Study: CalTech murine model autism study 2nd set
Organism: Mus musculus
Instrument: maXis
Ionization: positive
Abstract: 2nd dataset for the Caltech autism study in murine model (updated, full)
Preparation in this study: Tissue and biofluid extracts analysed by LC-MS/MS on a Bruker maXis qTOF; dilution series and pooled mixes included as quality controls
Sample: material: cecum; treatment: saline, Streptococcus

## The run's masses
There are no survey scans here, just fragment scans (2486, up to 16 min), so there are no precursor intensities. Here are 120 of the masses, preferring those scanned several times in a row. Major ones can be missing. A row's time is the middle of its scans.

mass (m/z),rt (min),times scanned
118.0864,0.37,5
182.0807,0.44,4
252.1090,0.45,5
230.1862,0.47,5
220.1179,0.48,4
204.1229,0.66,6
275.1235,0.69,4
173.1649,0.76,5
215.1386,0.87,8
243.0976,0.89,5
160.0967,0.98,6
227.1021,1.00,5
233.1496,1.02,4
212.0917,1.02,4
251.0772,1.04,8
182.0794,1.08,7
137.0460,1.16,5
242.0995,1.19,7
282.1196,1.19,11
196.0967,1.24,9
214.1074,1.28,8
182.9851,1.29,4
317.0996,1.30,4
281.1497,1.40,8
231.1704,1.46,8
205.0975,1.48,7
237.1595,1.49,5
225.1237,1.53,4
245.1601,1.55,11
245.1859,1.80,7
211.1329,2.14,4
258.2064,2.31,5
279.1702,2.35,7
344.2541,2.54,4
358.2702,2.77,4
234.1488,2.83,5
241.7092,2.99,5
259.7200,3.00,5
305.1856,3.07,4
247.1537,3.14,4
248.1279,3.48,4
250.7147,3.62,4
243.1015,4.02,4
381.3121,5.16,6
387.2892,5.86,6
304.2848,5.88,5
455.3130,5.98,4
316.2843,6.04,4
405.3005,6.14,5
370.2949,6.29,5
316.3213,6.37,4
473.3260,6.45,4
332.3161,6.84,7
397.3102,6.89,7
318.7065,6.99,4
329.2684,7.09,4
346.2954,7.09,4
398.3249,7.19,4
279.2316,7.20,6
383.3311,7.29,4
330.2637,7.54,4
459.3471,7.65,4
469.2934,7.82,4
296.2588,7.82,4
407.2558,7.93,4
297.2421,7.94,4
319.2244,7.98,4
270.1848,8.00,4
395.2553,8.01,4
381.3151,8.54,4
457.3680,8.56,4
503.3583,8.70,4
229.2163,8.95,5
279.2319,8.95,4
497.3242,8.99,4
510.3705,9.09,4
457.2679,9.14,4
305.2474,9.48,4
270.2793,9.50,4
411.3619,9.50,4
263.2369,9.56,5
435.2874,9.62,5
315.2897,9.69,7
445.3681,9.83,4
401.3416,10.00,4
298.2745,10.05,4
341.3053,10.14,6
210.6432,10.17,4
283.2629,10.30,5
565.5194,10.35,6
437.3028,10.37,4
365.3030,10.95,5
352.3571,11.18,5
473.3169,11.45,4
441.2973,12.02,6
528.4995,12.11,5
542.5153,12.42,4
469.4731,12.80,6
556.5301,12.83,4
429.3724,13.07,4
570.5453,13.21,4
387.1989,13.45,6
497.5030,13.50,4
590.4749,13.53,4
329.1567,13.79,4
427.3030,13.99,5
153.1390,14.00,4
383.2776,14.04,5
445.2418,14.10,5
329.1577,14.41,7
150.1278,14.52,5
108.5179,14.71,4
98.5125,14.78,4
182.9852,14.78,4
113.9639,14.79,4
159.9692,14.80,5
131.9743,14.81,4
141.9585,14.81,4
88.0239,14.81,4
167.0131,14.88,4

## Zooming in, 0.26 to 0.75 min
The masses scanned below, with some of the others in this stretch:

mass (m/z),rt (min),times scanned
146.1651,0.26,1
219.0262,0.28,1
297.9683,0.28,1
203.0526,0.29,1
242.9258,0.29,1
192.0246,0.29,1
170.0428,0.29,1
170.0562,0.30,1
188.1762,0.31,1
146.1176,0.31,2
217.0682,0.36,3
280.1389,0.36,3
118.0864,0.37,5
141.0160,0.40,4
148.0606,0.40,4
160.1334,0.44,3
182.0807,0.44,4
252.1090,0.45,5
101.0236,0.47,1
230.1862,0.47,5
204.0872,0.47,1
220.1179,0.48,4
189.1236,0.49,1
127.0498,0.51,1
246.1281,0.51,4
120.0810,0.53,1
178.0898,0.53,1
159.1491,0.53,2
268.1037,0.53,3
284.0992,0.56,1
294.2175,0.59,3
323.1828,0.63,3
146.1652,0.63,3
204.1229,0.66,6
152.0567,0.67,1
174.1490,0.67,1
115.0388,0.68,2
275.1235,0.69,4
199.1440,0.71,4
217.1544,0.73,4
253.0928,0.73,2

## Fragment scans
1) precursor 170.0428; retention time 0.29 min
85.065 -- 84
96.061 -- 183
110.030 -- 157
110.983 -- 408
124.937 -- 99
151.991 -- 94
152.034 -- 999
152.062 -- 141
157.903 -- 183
Composition C5H9NNaO4+; not identified further. This ion alone may not settle the call.

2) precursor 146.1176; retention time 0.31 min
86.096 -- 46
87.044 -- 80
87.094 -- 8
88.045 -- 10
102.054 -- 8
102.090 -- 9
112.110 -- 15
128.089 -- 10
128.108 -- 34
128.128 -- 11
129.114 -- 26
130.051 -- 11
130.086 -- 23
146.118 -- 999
Composition C7H16NO2+; not identified further. Estimated probability 1.00.
Peak assignments: 86.096: C5H12N+; 87.044: C4H7O2+; 102.054: C4H8NO2+; 102.090: C5H12NO+; 128.108: C7H14NO+; 130.086: C6H12NO2+; 146.118: C7H16NO2+ (precursor)

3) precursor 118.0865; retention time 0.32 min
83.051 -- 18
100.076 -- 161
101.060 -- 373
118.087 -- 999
Composition C5H12NO2+; not identified further. Estimated probability 1.00.
Peak assignments: 100.076: C5H10NO+; 101.060: C5H9O2+; 118.087: C5H12NO2+ (precursor)

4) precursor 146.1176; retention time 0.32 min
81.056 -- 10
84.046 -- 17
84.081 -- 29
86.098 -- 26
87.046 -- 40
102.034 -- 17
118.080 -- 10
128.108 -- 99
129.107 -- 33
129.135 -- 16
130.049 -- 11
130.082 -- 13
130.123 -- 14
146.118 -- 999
Composition C7H16NO2+; not identified further. This scan alone may not settle the call.

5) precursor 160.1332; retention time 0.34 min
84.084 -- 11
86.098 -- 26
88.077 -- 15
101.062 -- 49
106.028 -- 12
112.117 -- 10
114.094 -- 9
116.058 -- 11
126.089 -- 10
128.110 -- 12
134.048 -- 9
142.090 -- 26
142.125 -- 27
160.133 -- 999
Composition C8H18NO2+; not identified further.

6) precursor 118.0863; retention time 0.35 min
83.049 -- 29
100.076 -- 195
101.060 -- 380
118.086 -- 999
Composition C5H12NO2+; not identified further. Estimated probability 1.00.
Peak assignments: 83.049: C5H7O+; 100.076: C5H10NO+; 101.060: C5H9O2+; 118.086: C5H12NO2+ (precursor)

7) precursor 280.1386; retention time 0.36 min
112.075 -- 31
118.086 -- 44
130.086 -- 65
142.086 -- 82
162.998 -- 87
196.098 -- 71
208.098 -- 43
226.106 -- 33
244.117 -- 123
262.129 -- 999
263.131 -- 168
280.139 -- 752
C11H22NO7+; most likely C11H21NO7 as [M+H]+. No structure assigned. Estimated probability 0.92.
Peak assignments: 118.086: C5H12NO2+; 130.086: C6H12NO2+; 142.086: C7H12NO2+; 196.098: C10H14NO3+; 208.098: C11H14NO3+; 244.117: C11H18NO5+; 262.129: C11H20NO6+; 280.139: C11H22NO7+ (precursor)
Chance of each structure for C11H21NO7 [M+H]+: 0.10 CC(C)C(NCC(=O)C(O)C(O)C(O)CO)C(=O)O; 0.08 N-(1-Deoxy-1-fructosyl)valine, CC(C)C(NCC1(O)OC(CO)C(O)C1O)C(=O)O; 0.08 N-(1-deoxy-fructopyranos-1-yl)-valine betaine, CC(C)C(NCC1(O)OCC(O)C(O)C1O)C(=O)O; 0.74 none of these

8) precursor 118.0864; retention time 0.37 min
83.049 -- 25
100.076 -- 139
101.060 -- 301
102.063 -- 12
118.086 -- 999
Composition C5H12NO2+; not identified further. Estimated probability 1.00.
Peak assignments: 83.049: C5H7O+; 100.076: C5H10NO+; 101.060: C5H9O2+; 118.086: C5H12NO2+ (precursor)

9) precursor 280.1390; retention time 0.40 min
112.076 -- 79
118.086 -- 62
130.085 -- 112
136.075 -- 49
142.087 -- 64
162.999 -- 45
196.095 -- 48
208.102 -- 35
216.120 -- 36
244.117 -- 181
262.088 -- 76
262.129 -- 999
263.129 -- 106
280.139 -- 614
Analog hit: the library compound | CC(CO)NC(C=O)C(O)C(O)C(O)CO | [M+H]+ | delta +42.0106 | +C2H2O. (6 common, 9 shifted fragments) Ion C11H22NO7+, neutral C11H21NO7. Treat the relationship as a lead only.
Peak assignments: 112.076: C6H10NO+; 118.086: C5H12NO2+; 142.087: C7H12NO2+; 244.117: C11H18NO5+; 262.129: C11H20NO6+; 280.139: C11H22NO7+ (precursor)

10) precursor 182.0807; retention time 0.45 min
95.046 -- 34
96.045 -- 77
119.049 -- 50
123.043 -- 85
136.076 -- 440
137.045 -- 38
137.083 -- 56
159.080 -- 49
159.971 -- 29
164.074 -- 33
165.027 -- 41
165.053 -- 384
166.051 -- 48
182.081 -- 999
C9H12NO3+; most likely C9H11NO3 as [M+H]+. No structure assigned. Estimated probability 1.00.
Peak assignments: 96.045: C5H6NO+; 119.049: C8H7O+; 123.043: C7H7O2+; 136.076: C8H10NO+; 137.083: C8H11NO+•; 182.081: C9H12NO3+ (precursor)
Chance of each structure for C9H11NO3 [M+H]+: 0.34 Tyrosine, NC(Cc1ccc(O)cc1)C(=O)O; 0.06 o-Tyrosine, NC(Cc1ccccc1O)C(=O)O; 0.60 none of these

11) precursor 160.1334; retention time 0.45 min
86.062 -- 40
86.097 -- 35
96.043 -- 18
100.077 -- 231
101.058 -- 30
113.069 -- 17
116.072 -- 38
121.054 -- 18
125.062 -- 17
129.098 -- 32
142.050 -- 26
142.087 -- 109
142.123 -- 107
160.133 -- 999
Composition C8H18NO2+; not identified further. Estimated probability 0.99.
Peak assignments: 86.097: C5H12N+; 100.077: C5H10NO+; 116.072: C5H10NO2+; 142.123: C8H16NO+; 160.133: C8H18NO2+ (precursor)

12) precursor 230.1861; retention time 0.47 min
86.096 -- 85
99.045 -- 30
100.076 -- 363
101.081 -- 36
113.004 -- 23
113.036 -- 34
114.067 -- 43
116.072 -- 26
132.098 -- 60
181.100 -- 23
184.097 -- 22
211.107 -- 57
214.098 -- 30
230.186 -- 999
Ion formula probably C11H24N3O2+. This scan alone may not settle the call. Estimated probability 0.73.
Peak assignments: 86.096: C5H12N+; 99.045: C5H7O2+; 100.076: C5H10NO+; 114.067: C4H8N3O+; 230.186: C11H24N3O2+ (precursor)

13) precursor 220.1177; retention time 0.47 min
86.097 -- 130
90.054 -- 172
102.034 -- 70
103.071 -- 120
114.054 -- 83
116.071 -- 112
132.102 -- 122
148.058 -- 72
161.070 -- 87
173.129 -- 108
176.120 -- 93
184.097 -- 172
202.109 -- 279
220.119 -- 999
C9H18NO5+; most likely C9H17NO5 as [M+H]+. No structure assigned. Estimated probability 0.83.
Peak assignments: 86.097: C5H12N+; 90.054: C3H8NO2+; 102.034: C7H4N+; 114.054: C5H8NO2+; 116.071: C5H10NO2+; 132.102: C6H14NO2+; 184.097: C9H14NO3+; 202.109: C9H16NO4+; 220.119: C9H18NO5+ (precursor)
Chance of each structure for C9H17NO5 [M+H]+: 0.34 pantothenic acid, CC(C)(CO)C(O)C(=O)NCCC(=O)O; 0.09 Hyacinthacine c4, CC1C(O)C(O)C2C(O)C(O)C(CO)N12; 0.06 CC1(O)CN2CC(O)C(O)C2C(O)C1O; 0.51 none of these

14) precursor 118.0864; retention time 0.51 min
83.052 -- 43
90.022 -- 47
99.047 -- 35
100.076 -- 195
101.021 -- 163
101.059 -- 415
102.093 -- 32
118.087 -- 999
Composition C5H12NO2+; not identified further. Estimated probability 0.92.
Peak assignments: 100.076: C5H10NO+; 101.059: C5H9O2+; 118.087: C5H12NO2+ (precursor)

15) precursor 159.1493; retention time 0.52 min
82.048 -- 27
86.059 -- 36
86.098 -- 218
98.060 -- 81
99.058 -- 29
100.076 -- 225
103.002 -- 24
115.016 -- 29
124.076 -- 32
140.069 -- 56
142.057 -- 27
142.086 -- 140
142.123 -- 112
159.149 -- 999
C8H19N2O+; most likely C8H18N2O as [M+H]+. No structure assigned.

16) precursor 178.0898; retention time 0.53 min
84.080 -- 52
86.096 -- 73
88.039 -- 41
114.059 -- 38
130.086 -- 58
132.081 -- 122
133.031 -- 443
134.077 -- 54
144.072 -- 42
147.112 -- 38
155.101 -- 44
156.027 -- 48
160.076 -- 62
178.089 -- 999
Composition C7H16NO2S+; not identified further.

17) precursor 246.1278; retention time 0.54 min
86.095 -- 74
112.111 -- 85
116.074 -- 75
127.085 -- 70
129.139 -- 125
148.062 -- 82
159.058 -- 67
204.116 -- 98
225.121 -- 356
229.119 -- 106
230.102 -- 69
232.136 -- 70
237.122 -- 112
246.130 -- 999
Low-mass fragments fit 129.139 C7H17N2+, 86.095 C5H12N+. Possible markers: 86.095 (leucine or isoleucine immonium). No confident formula. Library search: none.

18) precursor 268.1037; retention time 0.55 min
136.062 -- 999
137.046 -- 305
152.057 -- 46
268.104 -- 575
Best structure, with high confidence: Adenosine, Nc1ncnc2c1ncn2C1OC(CO)C(O)C1O (C10H13N5O4, [M+H]+). Estimated probability 0.92.
Peak assignments: 136.062: C5H6N5+ protonated adenine; 137.046: C5H5N4O+; 152.057: C5H6N5O+; 268.104: C10H14N5O4+ (precursor)
Chance of each structure for C10H13N5O4 [M+H]+: 0.92 Adenosine, Nc1ncnc2c1ncn2C1OC(CO)C(O)C1O; 0.08 none of these

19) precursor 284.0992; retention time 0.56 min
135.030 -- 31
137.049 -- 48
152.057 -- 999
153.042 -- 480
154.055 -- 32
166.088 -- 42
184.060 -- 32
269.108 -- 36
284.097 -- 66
C10H14N5O5+; most likely C10H13N5O5 as [M+H]+. No structure assigned. Estimated probability 0.94. Class: Purine nucleosides.
Peak assignments: 152.057: C5H6N5O+; 153.042: C5H5N4O2+; 284.097: C10H14N5O5+ (precursor)
Chance of each structure for C10H13N5O5 [M+H]+: 0.41 Guanosine, Nc1nc2c(ncn2C2OC(CO)C(O)C2O)c(=O)[nH]1; 0.59 none of these

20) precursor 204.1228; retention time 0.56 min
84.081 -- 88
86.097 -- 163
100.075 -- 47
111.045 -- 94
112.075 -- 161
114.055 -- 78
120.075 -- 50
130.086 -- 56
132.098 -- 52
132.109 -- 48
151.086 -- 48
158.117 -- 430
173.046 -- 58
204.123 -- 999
Composition C9H18NO4+; not identified further. Estimated probability 0.97. Class: Carboxylic acids and derivatives.
Peak assignments: 84.081: C5H10N+; 86.097: C5H12N+; 100.075: C5H10NO+; 111.045: C6H7O2+; 114.055: C5H8NO2+; 130.086: C6H12NO2+; 158.117: C8H16NO2+; 204.123: C9H18NO4+ (precursor)

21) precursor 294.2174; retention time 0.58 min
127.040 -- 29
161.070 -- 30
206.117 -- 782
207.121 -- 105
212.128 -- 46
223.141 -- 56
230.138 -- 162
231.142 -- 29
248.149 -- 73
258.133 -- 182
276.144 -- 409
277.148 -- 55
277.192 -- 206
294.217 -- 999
C16H28N3O2+; most likely C16H27N3O2 as [M+H]+. No structure assigned. This scan alone may not settle the call. Estimated probability 0.78.
Peak assignments: 206.117: C12H16NO2+; 277.192: C16H25N2O2+; 294.217: C16H28N3O2+ (precursor)

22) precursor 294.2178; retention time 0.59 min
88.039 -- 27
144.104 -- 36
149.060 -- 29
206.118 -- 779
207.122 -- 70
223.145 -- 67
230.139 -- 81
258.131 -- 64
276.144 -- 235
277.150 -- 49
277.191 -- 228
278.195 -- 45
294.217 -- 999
C16H28N3O2+; most likely C16H27N3O2 as [M+H]+. No structure assigned. Estimated probability 0.92.
Peak assignments: 206.118: C12H16NO2+; 223.145: C12H19N2O2+; 277.191: C16H25N2O2+; 294.217: C16H28N3O2+ (precursor)

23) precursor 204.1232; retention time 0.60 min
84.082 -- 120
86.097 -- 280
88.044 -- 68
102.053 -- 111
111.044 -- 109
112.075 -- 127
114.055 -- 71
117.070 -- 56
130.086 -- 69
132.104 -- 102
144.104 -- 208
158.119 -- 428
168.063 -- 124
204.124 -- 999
Composition C9H18NO4+; not identified further. Estimated probability 0.99. Class: Carboxylic acids and derivatives.
Peak assignments: 86.097: C5H12N+; 111.044: C6H7O2+; 112.075: C6H10NO+; 114.055: C5H8NO2+; 130.086: C6H12NO2+; 158.119: C8H16NO2+; 204.124: C9H18NO4+ (precursor)

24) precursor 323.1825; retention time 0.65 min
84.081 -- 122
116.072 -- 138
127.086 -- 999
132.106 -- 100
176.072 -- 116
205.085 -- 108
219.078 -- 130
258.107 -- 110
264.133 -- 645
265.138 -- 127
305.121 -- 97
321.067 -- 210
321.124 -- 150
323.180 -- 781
Low-mass fragments fit 84.081 C5H10N+. No confident formula. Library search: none.

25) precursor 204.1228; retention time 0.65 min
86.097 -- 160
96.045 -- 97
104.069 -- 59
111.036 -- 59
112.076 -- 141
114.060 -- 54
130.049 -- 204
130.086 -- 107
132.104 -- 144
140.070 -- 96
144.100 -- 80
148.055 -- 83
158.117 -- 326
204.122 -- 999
Composition C9H18NO4+; not identified further. Estimated probability 1.00. Class: Carboxylic acids and derivatives.
Peak assignments: 86.097: C5H12N+; 96.045: C5H6NO+; 112.076: C6H10NO+; 130.049: C5H8NO3+; 130.086: C6H12NO2+; 158.117: C8H16NO2+; 204.122: C9H18NO4+ (precursor)

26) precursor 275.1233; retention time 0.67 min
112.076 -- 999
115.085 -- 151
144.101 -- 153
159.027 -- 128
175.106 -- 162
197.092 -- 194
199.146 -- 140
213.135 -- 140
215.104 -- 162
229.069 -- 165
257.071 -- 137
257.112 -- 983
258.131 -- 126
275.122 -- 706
C11H19N2O6+; most likely C11H18N2O6 as [M+H]+. No structure assigned. This scan alone may not settle the call. Estimated probability 0.90.
Peak assignments: 112.076: C6H10NO+; 144.101: C7H14NO2+; 197.092: C9H13N2O3+; 215.104: C9H15N2O4+; 257.112: C11H17N2O5+; 275.122: C11H19N2O6+ (precursor)
Chance of each structure for C11H18N2O6 [M+H]+: 0.14 CC(=O)NCCCC(NC(=O)CCC(=O)O)C(=O)O (in silico); 0.05 CC(=O)NC(CCCNC(=O)CCC(=O)O)C(=O)O (in silico); 0.81 none of these

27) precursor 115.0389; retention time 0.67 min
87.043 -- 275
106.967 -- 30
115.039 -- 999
C5H7O3+; most likely C5H6O3 as [M+H]+. No structure assigned. This scan alone may not settle the call. Estimated probability 0.85.
Peak assignments: 87.043: C4H7O2+; 115.039: C5H7O3+ (precursor)
Chance of each structure for C5H6O3 [M+H]+: 0.26 CC1=C(O)C(=O)CO1; 0.74 none of these

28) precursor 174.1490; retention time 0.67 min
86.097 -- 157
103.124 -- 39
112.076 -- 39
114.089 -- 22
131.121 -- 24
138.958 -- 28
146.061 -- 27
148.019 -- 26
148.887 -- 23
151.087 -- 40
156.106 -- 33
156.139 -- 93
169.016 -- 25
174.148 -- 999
C9H20NO2+; most likely C9H19NO2 as [M+H]+. No structure assigned.

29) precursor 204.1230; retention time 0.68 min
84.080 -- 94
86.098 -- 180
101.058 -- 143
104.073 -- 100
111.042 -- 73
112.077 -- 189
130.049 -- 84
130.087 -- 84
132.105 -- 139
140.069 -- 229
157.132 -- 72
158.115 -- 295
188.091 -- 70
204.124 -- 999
Ion formula probably C9H18NO4+.

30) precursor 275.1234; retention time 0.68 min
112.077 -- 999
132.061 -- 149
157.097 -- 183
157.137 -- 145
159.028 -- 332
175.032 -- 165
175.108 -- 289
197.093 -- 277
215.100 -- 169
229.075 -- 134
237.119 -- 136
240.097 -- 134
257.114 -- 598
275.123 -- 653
C11H19N2O6+; most likely C11H18N2O6 as [M+H]+. No structure assigned. This scan alone may not settle the call. Estimated probability 0.91.
Peak assignments: 112.077: C6H10NO+; 157.097: C7H13N2O2+; 159.028: C6H7O5+; 175.108: C7H15N2O3+; 197.093: C9H13N2O3+; 257.114: C11H17N2O5+; 275.123: C11H19N2O6+ (precursor)
Chance of each structure for C11H18N2O6 [M+H]+: 0.14 CC(=O)NCCCC(NC(=O)CCC(=O)O)C(=O)O (in silico); 0.05 CC(=O)NC(CCCNC(=O)CCC(=O)O)C(=O)O (in silico); 0.81 none of these

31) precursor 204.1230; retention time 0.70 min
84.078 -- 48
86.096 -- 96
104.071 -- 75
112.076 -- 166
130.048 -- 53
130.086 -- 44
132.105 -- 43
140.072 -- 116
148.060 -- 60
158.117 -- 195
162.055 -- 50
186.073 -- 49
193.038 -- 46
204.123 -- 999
Composition C9H18NO4+; not identified further. Estimated probability 1.00. Class: Carboxylic acids and derivatives.
Peak assignments: 86.096: C5H12N+; 104.071: C4H10NO2+; 112.076: C6H10NO+; 130.086: C6H12NO2+; 148.060: C5H10NO4+; 158.117: C8H16NO2+; 204.123: C9H18NO4+ (precursor)

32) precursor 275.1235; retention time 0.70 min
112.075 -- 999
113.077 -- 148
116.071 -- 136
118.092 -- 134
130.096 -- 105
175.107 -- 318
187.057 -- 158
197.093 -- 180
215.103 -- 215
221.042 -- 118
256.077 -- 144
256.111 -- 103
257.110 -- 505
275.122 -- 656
Ion formula probably C11H19N2O6+. Estimated probability 0.60.
Peak assignments: 112.075: C6H10NO+; 116.071: C5H10NO2+; 175.107: C7H15N2O3+; 197.093: C9H13N2O3+; 215.103: C9H15N2O4+; 275.122: C11H19N2O6+ (precursor)
Chance of each structure for C11H18N2O6 [M+H]+: 0.08 CC(=O)NCCCC(NC(=O)CCC(=O)O)C(=O)O (in silico); 0.04 2-[(4-amino-4-oxobutanoyl)amino]heptanedioic acid, NC(=O)CCC(=O)NC(CCCCC(=O)O)C(=O)O; 0.88 none of these

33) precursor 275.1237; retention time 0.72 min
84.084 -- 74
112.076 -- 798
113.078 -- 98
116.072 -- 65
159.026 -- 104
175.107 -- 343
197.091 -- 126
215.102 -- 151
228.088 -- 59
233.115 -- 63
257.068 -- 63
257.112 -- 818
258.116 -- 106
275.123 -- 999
C11H19N2O6+; most likely C11H18N2O6 as [M+H]+. No structure assigned. Estimated probability 0.93. Class: Carboxylic acids and derivatives.
Peak assignments: 112.076: C6H10NO+; 175.107: C7H15N2O3+; 197.091: C9H13N2O3+; 215.102: C9H15N2O4+; 228.088: C10H14NO5+; 233.115: C9H17N2O5+; 257.112: C11H17N2O5+; 275.123: C11H19N2O6+ (precursor)
Chance of each structure for C11H18N2O6 [M+H]+: 0.16 CC(=O)NCCCC(NC(=O)CCC(=O)O)C(=O)O (in silico); 0.05 CC(=O)NC(CCCNC(=O)CCC(=O)O)C(=O)O (in silico); 0.79 none of these

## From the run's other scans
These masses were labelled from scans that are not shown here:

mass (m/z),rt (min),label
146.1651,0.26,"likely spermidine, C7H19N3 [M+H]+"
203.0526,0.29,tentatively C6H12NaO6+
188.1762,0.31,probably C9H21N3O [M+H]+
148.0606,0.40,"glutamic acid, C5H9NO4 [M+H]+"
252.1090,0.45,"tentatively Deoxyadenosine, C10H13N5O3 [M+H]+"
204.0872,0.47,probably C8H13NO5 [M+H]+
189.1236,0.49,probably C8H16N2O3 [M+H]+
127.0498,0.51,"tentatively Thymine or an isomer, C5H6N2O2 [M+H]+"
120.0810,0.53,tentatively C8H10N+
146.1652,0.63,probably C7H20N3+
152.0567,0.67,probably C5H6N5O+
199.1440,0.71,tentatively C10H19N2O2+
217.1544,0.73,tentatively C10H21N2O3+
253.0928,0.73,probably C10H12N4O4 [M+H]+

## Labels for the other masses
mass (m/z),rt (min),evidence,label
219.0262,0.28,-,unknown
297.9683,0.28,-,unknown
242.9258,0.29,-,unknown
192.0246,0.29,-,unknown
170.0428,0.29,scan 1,probably C5H9NNaO4+
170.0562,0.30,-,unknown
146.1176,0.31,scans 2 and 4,C7H16NO2+
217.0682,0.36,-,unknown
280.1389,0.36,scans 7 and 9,probably C11H21NO7 [M+H]+
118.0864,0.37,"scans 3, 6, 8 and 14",C5H12NO2+
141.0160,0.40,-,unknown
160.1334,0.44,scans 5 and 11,probably C8H18NO2+
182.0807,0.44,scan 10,probably C9H11NO3 [M+H]+
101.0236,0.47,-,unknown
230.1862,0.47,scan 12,tentatively C11H24N3O2+
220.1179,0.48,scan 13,probably C9H17NO5 [M+H]+
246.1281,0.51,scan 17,unknown
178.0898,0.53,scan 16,probably C7H16NO2S+
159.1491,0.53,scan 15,probably C8H18N2O [M+H]+
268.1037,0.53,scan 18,"Adenosine, C10H13N5O4 [M+H]+"
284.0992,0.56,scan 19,probably C10H13N5O5 [M+H]+
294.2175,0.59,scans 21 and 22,probably C16H27N3O2 [M+H]+
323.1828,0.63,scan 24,unknown
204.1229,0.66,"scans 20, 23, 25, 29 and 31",C9H18NO4+
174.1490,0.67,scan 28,probably C9H19NO2 [M+H]+
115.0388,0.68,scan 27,probably C5H6O3 [M+H]+
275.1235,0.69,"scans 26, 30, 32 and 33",probably C11H18N2O6 [M+H]+